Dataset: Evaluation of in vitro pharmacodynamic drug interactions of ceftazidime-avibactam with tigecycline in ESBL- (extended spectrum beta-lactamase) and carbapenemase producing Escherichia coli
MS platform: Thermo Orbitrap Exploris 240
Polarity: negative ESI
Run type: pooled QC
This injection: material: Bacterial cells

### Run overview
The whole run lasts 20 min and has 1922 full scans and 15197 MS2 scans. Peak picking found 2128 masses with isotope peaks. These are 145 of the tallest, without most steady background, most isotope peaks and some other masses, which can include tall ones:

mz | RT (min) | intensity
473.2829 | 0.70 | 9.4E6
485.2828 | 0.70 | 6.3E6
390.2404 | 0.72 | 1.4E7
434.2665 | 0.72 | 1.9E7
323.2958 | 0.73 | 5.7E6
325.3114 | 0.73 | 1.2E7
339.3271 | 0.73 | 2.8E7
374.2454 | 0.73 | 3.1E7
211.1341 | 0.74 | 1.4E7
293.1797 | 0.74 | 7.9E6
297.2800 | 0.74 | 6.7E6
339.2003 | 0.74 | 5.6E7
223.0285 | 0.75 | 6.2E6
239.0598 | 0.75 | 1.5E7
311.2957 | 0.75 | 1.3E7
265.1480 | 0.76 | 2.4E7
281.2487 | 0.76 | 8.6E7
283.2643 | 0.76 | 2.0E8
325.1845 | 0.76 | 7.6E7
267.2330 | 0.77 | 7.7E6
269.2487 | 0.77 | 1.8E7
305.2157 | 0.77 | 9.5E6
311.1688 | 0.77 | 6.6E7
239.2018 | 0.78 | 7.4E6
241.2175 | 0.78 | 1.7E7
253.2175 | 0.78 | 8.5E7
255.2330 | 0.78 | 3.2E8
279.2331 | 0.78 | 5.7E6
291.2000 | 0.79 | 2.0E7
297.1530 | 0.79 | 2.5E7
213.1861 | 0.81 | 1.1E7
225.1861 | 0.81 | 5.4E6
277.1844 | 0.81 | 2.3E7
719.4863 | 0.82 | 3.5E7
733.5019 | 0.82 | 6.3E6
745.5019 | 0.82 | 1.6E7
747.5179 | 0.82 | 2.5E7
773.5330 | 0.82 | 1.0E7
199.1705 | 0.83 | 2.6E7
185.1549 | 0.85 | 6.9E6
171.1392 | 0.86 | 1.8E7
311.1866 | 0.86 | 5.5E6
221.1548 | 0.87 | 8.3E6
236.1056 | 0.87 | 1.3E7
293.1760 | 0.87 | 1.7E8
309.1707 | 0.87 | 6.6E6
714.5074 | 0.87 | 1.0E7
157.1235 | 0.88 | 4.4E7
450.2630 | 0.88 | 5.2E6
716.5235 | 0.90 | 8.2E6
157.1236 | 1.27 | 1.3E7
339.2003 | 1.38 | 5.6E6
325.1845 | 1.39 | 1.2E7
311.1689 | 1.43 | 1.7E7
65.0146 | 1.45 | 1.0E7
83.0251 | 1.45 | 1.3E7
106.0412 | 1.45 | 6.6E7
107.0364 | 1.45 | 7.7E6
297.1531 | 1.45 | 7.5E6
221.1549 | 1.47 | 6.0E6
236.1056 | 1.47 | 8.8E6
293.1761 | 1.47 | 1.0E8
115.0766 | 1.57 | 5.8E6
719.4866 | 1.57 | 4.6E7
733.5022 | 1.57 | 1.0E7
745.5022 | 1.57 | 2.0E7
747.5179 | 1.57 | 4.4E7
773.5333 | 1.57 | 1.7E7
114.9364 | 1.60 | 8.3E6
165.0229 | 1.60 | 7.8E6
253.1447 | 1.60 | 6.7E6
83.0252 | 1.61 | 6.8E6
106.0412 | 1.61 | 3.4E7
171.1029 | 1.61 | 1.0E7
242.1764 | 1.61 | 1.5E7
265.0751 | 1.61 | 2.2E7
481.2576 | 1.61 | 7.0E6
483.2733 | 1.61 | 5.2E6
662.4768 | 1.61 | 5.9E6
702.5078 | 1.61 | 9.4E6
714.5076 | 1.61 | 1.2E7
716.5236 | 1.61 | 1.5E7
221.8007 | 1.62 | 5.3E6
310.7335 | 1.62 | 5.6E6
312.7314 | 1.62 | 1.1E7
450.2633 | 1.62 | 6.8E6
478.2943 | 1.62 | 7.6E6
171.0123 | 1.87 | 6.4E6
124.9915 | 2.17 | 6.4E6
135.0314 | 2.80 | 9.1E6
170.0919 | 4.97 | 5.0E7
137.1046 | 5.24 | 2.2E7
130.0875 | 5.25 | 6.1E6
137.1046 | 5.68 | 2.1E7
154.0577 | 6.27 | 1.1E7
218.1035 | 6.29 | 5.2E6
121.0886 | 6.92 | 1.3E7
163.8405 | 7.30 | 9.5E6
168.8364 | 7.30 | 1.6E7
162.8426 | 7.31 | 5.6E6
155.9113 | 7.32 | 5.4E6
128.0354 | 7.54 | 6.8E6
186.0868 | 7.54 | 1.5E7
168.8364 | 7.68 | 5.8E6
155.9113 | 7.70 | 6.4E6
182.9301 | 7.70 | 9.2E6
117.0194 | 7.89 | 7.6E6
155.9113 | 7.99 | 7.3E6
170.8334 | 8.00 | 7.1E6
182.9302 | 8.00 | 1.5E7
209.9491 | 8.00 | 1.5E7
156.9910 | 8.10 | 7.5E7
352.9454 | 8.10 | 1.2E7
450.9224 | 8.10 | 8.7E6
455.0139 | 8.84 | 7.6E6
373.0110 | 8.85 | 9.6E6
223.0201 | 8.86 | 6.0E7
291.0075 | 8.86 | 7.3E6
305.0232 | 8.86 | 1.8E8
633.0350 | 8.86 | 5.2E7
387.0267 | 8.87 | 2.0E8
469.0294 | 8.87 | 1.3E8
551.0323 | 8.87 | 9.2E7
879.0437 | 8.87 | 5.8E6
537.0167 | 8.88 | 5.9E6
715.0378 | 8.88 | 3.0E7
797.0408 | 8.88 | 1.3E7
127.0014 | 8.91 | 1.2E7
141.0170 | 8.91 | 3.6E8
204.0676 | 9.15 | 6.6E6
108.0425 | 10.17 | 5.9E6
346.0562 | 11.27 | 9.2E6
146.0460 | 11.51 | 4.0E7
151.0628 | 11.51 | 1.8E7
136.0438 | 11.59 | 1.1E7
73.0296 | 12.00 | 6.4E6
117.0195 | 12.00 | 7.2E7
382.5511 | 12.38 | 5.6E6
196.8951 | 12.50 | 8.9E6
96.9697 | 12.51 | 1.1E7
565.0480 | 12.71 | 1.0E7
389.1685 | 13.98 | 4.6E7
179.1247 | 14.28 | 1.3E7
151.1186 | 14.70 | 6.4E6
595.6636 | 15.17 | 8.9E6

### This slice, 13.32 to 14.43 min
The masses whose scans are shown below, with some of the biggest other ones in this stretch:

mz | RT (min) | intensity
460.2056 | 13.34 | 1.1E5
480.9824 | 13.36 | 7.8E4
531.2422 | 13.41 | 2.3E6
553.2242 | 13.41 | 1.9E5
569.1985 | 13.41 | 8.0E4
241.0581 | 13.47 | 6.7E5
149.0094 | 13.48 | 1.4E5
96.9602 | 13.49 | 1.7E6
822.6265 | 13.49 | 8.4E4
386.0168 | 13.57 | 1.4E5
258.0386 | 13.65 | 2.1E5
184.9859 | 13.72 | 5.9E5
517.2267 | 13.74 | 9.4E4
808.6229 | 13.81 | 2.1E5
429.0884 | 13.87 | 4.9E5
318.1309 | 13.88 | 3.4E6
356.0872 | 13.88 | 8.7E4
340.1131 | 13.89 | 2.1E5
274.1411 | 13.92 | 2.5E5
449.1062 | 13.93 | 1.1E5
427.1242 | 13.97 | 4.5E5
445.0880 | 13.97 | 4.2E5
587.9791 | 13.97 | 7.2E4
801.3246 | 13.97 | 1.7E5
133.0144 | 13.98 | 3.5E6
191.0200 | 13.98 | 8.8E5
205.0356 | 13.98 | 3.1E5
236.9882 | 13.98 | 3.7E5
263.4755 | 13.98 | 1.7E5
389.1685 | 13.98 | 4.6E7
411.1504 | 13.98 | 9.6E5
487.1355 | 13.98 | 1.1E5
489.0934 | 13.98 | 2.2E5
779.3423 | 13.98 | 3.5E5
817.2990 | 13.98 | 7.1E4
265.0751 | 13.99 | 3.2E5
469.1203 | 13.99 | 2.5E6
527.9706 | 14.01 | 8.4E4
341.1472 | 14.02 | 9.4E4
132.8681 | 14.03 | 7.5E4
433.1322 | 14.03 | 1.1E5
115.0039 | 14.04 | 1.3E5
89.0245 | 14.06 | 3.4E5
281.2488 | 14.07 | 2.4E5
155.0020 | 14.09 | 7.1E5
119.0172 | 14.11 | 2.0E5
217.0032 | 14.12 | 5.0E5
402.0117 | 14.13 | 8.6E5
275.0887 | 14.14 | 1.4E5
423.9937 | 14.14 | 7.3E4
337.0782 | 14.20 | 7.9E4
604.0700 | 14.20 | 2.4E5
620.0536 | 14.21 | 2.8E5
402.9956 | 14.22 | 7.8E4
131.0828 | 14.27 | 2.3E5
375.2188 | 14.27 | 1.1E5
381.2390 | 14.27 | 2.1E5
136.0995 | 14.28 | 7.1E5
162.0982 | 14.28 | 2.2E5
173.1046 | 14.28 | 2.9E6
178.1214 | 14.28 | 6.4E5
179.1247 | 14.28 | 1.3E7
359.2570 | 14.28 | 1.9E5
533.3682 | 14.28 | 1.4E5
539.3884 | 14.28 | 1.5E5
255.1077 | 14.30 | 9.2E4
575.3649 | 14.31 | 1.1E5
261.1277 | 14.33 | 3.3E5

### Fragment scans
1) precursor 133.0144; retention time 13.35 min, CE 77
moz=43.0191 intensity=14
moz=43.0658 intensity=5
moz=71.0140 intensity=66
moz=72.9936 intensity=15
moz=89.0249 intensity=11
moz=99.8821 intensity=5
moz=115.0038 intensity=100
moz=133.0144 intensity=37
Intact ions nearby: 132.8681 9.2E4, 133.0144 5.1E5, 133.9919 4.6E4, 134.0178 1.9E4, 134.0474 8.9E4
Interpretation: Peaks explained: 115.0038 C4H3O4-, 89.0249 C3H5O3-, 72.9936 C2HO3-, 71.0140 C3H3O2-, 43.0191 C2H3O-. Level 2: Malic acid | C4H6O5 | [M-H]- | OC(=O)C(O)CC(=O)O

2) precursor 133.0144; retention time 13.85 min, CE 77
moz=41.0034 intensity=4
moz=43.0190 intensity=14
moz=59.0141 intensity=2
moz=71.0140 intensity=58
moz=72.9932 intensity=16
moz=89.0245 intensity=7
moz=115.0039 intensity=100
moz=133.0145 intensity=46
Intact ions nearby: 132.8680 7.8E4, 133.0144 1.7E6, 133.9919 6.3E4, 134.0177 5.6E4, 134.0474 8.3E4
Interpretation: Peaks explained: 115.0039 C4H3O4-, 72.9932 C2HO3-, 71.0140 C3H3O2-. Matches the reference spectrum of Malic acid. Formula C4H6O5, ion [M-H]-, structure O=C(O)CC(O)C(=O)O. A positional isomer or stereoisomer could give the same spectrum.

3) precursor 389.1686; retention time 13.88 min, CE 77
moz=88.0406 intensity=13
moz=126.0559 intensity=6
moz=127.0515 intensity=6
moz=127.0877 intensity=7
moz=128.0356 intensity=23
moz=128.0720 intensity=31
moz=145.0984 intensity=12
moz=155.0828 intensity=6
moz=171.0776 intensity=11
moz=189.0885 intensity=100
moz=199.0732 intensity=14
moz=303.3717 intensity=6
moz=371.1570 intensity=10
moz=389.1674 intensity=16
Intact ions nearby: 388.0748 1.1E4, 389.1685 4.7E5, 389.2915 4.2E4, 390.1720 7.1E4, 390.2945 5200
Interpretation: Assigned product ions: 189.0885 C7H13N2O4-, 128.0720 C6H10NO2-. Likely alanyl-gamma-glutamyl-meso-diaminopimelic acid, CC(N)C(=O)NC(CCC(=O)NC(CCCC(N)C(=O)O)C(=O)O)C(=O)O or a close isomer (C15H26N4O8, [M-H]-). Estimated probability 0.74.

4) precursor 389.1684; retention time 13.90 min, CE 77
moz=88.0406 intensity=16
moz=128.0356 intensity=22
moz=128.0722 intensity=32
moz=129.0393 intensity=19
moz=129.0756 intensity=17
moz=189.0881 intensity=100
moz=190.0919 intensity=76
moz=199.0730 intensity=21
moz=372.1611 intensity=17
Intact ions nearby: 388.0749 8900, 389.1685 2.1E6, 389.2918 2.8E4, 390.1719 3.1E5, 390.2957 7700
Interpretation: Assigned ions: 199.0730 C8H11N2O4-, 189.0881 C7H13N2O4-, 128.0722 C6H10NO2-, 128.0356 C5H6NO3-. Ion formula C15H25N4O8-; adduct and structure open. Estimated probability 0.97.

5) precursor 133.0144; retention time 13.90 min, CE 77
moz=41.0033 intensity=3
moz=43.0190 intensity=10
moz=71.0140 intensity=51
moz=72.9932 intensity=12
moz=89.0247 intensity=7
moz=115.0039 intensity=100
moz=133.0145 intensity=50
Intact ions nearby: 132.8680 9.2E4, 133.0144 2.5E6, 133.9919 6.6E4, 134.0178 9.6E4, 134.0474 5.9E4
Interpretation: Neutral losses: H2O (water) to 115.0039, C2H4O2 (acetic acid) to 72.9932. [M-H]- of Malic acid (C4H6O5); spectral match. O=C(O)CC(O)C(=O)O No standard was run, so an isomer is possible.

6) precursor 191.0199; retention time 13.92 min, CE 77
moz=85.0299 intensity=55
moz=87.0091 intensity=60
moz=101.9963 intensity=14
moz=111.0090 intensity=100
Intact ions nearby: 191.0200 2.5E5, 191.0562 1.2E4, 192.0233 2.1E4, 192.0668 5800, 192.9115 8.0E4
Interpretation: Peaks explained: 111.0090 C5H3O3-, 87.0091 C3H3O3-. Likely Citric acid, O=C(O)CC(O)(CC(=O)O)C(=O)O or a close isomer (C6H8O7, [M-H]-). Estimated probability 0.72.
Structure candidates for C6H8O7 [M-H]-, most likely first:
0.44 Citric acid, O=C(O)CC(O)(CC(=O)O)C(=O)O
0.56 other

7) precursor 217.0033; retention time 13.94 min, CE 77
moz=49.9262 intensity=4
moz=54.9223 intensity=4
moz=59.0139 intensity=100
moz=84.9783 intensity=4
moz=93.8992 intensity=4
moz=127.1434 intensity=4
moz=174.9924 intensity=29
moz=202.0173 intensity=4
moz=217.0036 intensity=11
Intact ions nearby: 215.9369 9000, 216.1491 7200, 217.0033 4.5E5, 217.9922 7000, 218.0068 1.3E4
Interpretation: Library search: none. Tentative formulas, best first: C4H11O6P2-, score 0.14. Neutral losses: C2H2O to 174.9924.

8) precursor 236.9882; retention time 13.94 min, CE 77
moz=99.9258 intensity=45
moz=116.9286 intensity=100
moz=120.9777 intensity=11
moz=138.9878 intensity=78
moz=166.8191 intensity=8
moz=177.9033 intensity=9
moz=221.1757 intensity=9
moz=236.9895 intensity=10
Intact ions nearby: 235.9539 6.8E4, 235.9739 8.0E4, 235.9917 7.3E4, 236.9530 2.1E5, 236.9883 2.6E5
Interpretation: Likely inorganic or metal-containing ion. Estimated probability 0.80.

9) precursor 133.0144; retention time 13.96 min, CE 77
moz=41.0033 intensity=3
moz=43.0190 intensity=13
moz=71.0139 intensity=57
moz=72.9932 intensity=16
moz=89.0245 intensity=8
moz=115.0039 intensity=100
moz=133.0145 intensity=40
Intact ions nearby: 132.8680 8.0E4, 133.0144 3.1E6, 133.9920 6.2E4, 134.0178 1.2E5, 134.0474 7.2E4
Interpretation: Losses: H2O (water) to 115.0039, C2H4O2 (acetic acid) to 72.9932. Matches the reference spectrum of Malic acid. Formula C4H6O5, ion [M-H]-, structure O=C(O)CC(O)C(=O)O.

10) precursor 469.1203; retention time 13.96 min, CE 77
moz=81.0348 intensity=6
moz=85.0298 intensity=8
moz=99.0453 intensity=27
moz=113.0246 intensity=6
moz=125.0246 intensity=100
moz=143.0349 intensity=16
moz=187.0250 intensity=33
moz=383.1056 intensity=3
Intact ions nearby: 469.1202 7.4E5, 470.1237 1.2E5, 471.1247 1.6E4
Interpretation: Fragment formulas: 187.0250 C7H7O6-, 125.0246 C6H5O3-, 99.0453 C5H7O2-. Best ion formula, uncertain: C17H25O15-. Estimated probability 0.81.

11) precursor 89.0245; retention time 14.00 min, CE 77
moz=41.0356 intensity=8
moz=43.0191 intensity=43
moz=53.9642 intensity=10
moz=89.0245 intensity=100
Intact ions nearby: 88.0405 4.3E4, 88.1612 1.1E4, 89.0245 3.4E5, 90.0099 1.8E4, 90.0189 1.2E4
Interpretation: Ion formula C3H5O3-; adduct and structure open. Estimated probability 1.00.

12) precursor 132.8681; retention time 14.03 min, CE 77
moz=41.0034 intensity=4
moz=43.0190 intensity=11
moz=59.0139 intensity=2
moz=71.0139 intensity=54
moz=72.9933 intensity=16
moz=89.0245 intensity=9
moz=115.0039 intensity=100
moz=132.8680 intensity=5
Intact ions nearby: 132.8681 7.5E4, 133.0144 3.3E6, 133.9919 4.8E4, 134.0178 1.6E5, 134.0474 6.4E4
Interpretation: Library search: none. Formula: undetermined. The spectrum may be mixed.

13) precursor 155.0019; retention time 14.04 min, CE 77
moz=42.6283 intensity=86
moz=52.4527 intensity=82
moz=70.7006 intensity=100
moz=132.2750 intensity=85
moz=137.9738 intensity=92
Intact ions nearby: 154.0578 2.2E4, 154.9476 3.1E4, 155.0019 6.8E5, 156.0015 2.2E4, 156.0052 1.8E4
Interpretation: Best ion formula, uncertain: C3H7O5S-. A better scan would help confirm this. Much of the strong signal is not assigned to this ion.

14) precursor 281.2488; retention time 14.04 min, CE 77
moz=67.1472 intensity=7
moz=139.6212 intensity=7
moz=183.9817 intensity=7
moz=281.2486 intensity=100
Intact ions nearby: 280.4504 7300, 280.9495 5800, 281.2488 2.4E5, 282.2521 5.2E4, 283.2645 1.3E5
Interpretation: Ion formula C18H33O2-; adduct and structure open. A better scan would help confirm this.

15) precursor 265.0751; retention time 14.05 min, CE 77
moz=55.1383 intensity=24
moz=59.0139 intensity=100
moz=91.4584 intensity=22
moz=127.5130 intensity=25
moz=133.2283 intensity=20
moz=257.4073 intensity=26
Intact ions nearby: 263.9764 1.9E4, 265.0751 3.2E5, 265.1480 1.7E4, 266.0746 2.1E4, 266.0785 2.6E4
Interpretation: Ion formula C10H17O6S-; adduct and structure open. A better scan would help confirm this. Much of the strong signal is not assigned to this ion.

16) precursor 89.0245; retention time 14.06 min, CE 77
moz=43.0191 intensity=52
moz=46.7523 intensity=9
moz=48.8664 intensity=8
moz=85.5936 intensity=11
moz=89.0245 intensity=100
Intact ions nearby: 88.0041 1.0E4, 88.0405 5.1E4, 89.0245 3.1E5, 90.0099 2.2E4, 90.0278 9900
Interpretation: Ion formula C3H5O3-; adduct and structure open. A better scan would help confirm this. Estimated probability 0.98.

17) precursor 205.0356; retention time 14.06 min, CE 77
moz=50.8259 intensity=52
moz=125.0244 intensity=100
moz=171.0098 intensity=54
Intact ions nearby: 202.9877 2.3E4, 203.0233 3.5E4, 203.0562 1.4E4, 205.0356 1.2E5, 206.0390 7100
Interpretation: Ion formula C7H9O7-; adduct and structure open. A better scan would help confirm this. Much of the strong signal is not assigned to this ion.

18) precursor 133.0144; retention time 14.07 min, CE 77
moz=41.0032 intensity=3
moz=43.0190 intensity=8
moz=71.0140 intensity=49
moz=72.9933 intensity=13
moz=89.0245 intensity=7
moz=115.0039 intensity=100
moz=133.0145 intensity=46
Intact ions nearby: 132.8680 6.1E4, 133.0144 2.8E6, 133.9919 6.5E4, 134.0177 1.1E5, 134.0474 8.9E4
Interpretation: Fragment formulas: 115.0039 C4H3O4-, 72.9933 C2HO3-, 71.0140 C3H3O2-. [M-H]- of Malic acid (C4H6O5); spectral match. O=C(O)CC(O)C(=O)O Isomers are not excluded.

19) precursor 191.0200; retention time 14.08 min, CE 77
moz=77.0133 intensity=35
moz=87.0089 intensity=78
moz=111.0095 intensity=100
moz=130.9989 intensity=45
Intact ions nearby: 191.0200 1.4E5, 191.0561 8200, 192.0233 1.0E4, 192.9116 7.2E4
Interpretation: Peaks explained: 130.9989 C4H3O5-, 111.0095 C5H3O3-, 87.0089 C3H3O3-. Ion formula C6H7O7-; adduct and structure open. Estimated probability 1.00.

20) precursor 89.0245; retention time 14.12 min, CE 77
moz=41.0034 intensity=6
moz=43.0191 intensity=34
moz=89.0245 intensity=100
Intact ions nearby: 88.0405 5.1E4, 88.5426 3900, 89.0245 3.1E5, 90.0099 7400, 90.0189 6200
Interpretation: Fragments: 43.0191 C2H3O-, 41.0034 C2HO-. Ion formula C3H5O3-; adduct and structure open. Estimated probability 1.00.

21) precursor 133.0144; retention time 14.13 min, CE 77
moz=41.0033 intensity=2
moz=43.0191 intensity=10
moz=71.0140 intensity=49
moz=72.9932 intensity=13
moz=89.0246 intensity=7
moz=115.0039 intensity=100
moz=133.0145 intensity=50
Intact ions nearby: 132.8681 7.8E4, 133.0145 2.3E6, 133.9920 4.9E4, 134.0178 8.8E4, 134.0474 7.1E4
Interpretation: Losses: H2O (water) to 115.0039, C2H4O2 (acetic acid) to 72.9932. Malic acid, C4H6O5, [M-H]-, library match (level 2). SMILES O=C(O)CC(O)C(=O)O A positional isomer or stereoisomer could give the same spectrum.

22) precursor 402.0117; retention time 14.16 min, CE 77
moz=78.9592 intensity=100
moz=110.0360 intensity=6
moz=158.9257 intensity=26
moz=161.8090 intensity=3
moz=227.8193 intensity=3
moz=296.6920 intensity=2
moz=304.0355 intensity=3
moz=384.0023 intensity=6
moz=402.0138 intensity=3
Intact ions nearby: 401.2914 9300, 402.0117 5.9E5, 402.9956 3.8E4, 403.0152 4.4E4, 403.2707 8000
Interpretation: Diagnostic: 78.9592 metaphosphate. Putatively Cytidine 5'-diphosphate (C9H15N3O11P2, [M-H]-): N=c1ccn(C2OC(COP(=O)(O)OP(=O)(O)O)C(O)C2O)c(O)n1 A positional isomer or stereoisomer could give the same spectrum.

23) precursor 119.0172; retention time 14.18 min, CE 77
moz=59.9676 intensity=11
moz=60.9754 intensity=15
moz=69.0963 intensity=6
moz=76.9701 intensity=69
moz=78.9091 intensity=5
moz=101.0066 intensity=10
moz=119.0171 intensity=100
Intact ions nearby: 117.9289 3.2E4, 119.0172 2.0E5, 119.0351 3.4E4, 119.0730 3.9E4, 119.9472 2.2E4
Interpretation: Fragments: 76.9701 CHO2S-, 60.9754 CHOS-. Best ion formula, uncertain: C4H7O2S-. Estimated probability 0.51.

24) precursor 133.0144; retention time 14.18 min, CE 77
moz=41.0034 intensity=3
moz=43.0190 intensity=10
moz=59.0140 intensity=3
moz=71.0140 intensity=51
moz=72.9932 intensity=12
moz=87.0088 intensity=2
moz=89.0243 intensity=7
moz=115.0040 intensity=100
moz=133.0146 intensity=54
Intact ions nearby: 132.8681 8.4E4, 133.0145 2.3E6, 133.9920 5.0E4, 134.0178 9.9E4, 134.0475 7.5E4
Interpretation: Peaks explained: 115.0040 C4H3O4-, 71.0140 C3H3O2-. [M-H]-, C4H6O5, O=C(O)CC(O)C(=O)O, Malic acid [level 2] No standard was run, so an isomer is possible.

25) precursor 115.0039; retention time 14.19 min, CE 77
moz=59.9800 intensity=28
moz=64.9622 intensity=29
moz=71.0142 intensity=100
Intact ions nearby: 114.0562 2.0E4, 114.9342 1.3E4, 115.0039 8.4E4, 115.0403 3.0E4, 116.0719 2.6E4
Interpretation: Ion C4H3O4-, likely [M-H]- of C4H4O4; structure open. Estimated probability 0.96.
Structure candidates for C4H4O4 [M-H]-, most likely first:
0.48 Fumaric acid, O=C(O)C=CC(=O)O
0.06 2-methyl-3-oxooxirane-2-carboxylic acid, CC1(C(=O)O)OC1=O
0.05 3-hydroxy-4-oxobut-2-enoic acid, O=CC(O)=CC(=O)O
0.41 other

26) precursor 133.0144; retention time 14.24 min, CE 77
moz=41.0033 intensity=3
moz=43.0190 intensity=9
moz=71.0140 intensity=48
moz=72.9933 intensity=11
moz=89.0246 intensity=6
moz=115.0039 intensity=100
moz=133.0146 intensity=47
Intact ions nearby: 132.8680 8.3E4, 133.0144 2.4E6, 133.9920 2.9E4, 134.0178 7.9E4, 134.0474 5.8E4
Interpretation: [M-H]- of Malic acid (C4H6O5); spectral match. O=C(O)CC(O)C(=O)O A positional isomer or stereoisomer could give the same spectrum.

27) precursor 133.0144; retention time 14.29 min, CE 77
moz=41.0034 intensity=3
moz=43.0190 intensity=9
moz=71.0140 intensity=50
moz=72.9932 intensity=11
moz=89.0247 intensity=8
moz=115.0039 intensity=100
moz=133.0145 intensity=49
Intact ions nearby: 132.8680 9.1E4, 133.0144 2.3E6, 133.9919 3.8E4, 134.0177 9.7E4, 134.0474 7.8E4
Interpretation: Losses: H2O (water) to 115.0039, C2H4O2 (acetic acid) to 72.9932. Putatively Malic acid (C4H6O5, [M-H]-): O=C(O)CC(O)C(=O)O

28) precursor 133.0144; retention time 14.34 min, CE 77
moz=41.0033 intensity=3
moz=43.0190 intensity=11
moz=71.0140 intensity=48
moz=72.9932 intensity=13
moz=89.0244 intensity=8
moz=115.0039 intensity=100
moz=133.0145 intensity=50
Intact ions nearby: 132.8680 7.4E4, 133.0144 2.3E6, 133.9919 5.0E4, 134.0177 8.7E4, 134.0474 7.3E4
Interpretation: The precursor loses H2O (water) to 115.0039, CO2 (carbon dioxide) to 89.0244, C2H4O2 (acetic acid) to 72.9932. [M-H]-, C4H6O5, O=C(O)CC(O)C(=O)O, Malic acid [level 2]

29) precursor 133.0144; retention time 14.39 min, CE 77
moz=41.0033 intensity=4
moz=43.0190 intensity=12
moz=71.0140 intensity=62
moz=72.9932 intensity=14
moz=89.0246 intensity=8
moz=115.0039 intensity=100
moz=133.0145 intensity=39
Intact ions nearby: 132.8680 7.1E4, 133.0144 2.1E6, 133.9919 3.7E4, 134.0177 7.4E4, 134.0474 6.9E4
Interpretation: The precursor loses H2O (water) to 115.0039, C2H4O2 (acetic acid) to 72.9932. C4H6O5, seen as [M-H]-. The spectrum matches Malic acid, O=C(O)CC(O)C(=O)O (MSI level 2).

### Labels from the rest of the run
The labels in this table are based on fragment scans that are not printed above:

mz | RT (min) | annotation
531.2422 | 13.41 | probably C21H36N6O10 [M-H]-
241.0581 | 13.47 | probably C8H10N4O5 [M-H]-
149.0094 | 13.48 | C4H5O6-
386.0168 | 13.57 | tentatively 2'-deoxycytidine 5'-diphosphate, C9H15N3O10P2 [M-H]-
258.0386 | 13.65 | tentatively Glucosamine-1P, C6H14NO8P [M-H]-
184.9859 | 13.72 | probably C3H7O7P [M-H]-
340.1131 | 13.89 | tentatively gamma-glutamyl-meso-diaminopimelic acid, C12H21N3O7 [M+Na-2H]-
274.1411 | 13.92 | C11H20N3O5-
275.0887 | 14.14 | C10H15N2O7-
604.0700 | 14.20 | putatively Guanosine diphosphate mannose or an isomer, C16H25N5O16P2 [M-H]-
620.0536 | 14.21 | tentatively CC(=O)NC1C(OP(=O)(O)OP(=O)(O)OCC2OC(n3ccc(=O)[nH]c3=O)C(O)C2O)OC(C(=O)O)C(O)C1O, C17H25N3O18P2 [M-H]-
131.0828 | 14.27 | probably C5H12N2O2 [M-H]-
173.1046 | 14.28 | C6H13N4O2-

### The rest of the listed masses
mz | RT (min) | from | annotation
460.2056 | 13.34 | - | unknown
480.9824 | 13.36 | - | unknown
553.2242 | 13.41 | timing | probably [M+Na-2H]- of the molecule that gives 531.2422 (C21H36N6O10)
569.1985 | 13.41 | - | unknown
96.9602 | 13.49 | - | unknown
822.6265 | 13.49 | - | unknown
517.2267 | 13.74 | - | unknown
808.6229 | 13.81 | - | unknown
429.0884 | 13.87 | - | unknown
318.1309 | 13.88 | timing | probably [M-H]- of the molecule that gives 340.1131 (tentatively gamma-glutamyl-meso-diaminopimelic acid)
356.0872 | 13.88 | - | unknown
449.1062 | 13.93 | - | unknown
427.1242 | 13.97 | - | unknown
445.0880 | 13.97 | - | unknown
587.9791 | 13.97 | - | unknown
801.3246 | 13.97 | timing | probably [2M+Na-2H]- of the molecule that gives 389.1685 (C15H26N4O8)
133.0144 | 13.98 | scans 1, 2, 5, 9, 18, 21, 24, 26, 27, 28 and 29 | putatively Malic acid, C4H6O5 [M-H]-
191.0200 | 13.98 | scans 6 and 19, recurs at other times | likely Citric acid or an isomer, C6H8O7 [M-H]- (perhaps background, or a peak's tail)
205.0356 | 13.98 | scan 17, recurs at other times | probably C7H9O7- (the spectrum may be mixed) (perhaps background, or a peak's tail)
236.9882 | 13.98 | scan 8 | probably an inorganic or metal-containing ion
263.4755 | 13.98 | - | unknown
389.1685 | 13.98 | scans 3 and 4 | likely alanyl-gamma-glutamyl-meso-diaminopimelic acid or an isomer, C15H26N4O8 [M-H]-
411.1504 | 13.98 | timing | probably [M+Na-2H]- of the molecule that gives 389.1685 (C15H26N4O8)
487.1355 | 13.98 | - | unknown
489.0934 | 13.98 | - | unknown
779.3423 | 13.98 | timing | probably [2M-H]- of the molecule that gives 389.1685 (C15H26N4O8)
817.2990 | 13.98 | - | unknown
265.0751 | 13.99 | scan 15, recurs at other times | probably C10H17O6S- (the spectrum may be mixed) (perhaps background, or a peak's tail)
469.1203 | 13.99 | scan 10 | tentatively C17H25O15-
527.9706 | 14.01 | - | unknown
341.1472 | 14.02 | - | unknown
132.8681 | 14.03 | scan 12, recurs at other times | unknown (perhaps background, or a peak's tail)
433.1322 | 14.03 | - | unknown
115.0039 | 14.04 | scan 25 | probably C4H4O4 [M-H]-
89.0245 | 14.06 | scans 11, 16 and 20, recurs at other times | C3H5O3- (perhaps background, or a peak's tail)
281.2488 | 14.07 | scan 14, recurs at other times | probably C18H33O2- (perhaps background, or a peak's tail)
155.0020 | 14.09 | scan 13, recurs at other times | tentatively C3H7O5S- (the spectrum may be mixed) (perhaps background, or a peak's tail)
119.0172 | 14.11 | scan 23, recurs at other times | tentatively C4H7O2S- (perhaps background, or a peak's tail)
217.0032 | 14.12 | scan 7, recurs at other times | unknown (perhaps background, or a peak's tail)
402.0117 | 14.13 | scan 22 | putatively Cytidine 5'-diphosphate, C9H15N3O11P2 [M-H]-
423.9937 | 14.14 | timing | probably [M+Na-2H]- of the molecule that gives 402.0117 (putatively Cytidine 5'-diphosphate)
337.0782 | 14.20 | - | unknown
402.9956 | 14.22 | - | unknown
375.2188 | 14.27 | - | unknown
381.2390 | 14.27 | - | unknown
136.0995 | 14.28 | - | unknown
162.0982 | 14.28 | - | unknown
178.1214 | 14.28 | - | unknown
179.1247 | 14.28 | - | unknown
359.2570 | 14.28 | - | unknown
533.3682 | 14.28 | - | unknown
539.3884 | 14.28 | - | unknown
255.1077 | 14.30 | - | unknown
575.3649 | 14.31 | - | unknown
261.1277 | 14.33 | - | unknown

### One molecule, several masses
- At 13.41 min, 2 masses probably come from one molecule, C21H36N6O10: 531.2422 [M-H]- and 553.2242 [M+Na-2H]-.
- At 13.89 min, 2 masses probably come from one molecule, tentatively gamma-glutamyl-meso-diaminopimelic acid (C12H21N3O7): 340.1131 [M+Na-2H]- and 318.1309 [M-H]-.
- At 13.98 min, 4 masses probably come from one molecule, likely alanyl-gamma-glutamyl-meso-diaminopimelic acid or an isomer (C15H26N4O8): 389.1685 [M-H]-, 411.1504 [M+Na-2H]-, 779.3423 [2M-H]- and 801.3246 [2M+Na-2H]-.
- At 14.13 min, 2 masses probably come from one molecule, putatively Cytidine 5'-diphosphate (C9H15N3O11P2): 402.0117 [M-H]- and 423.9937 [M+Na-2H]-.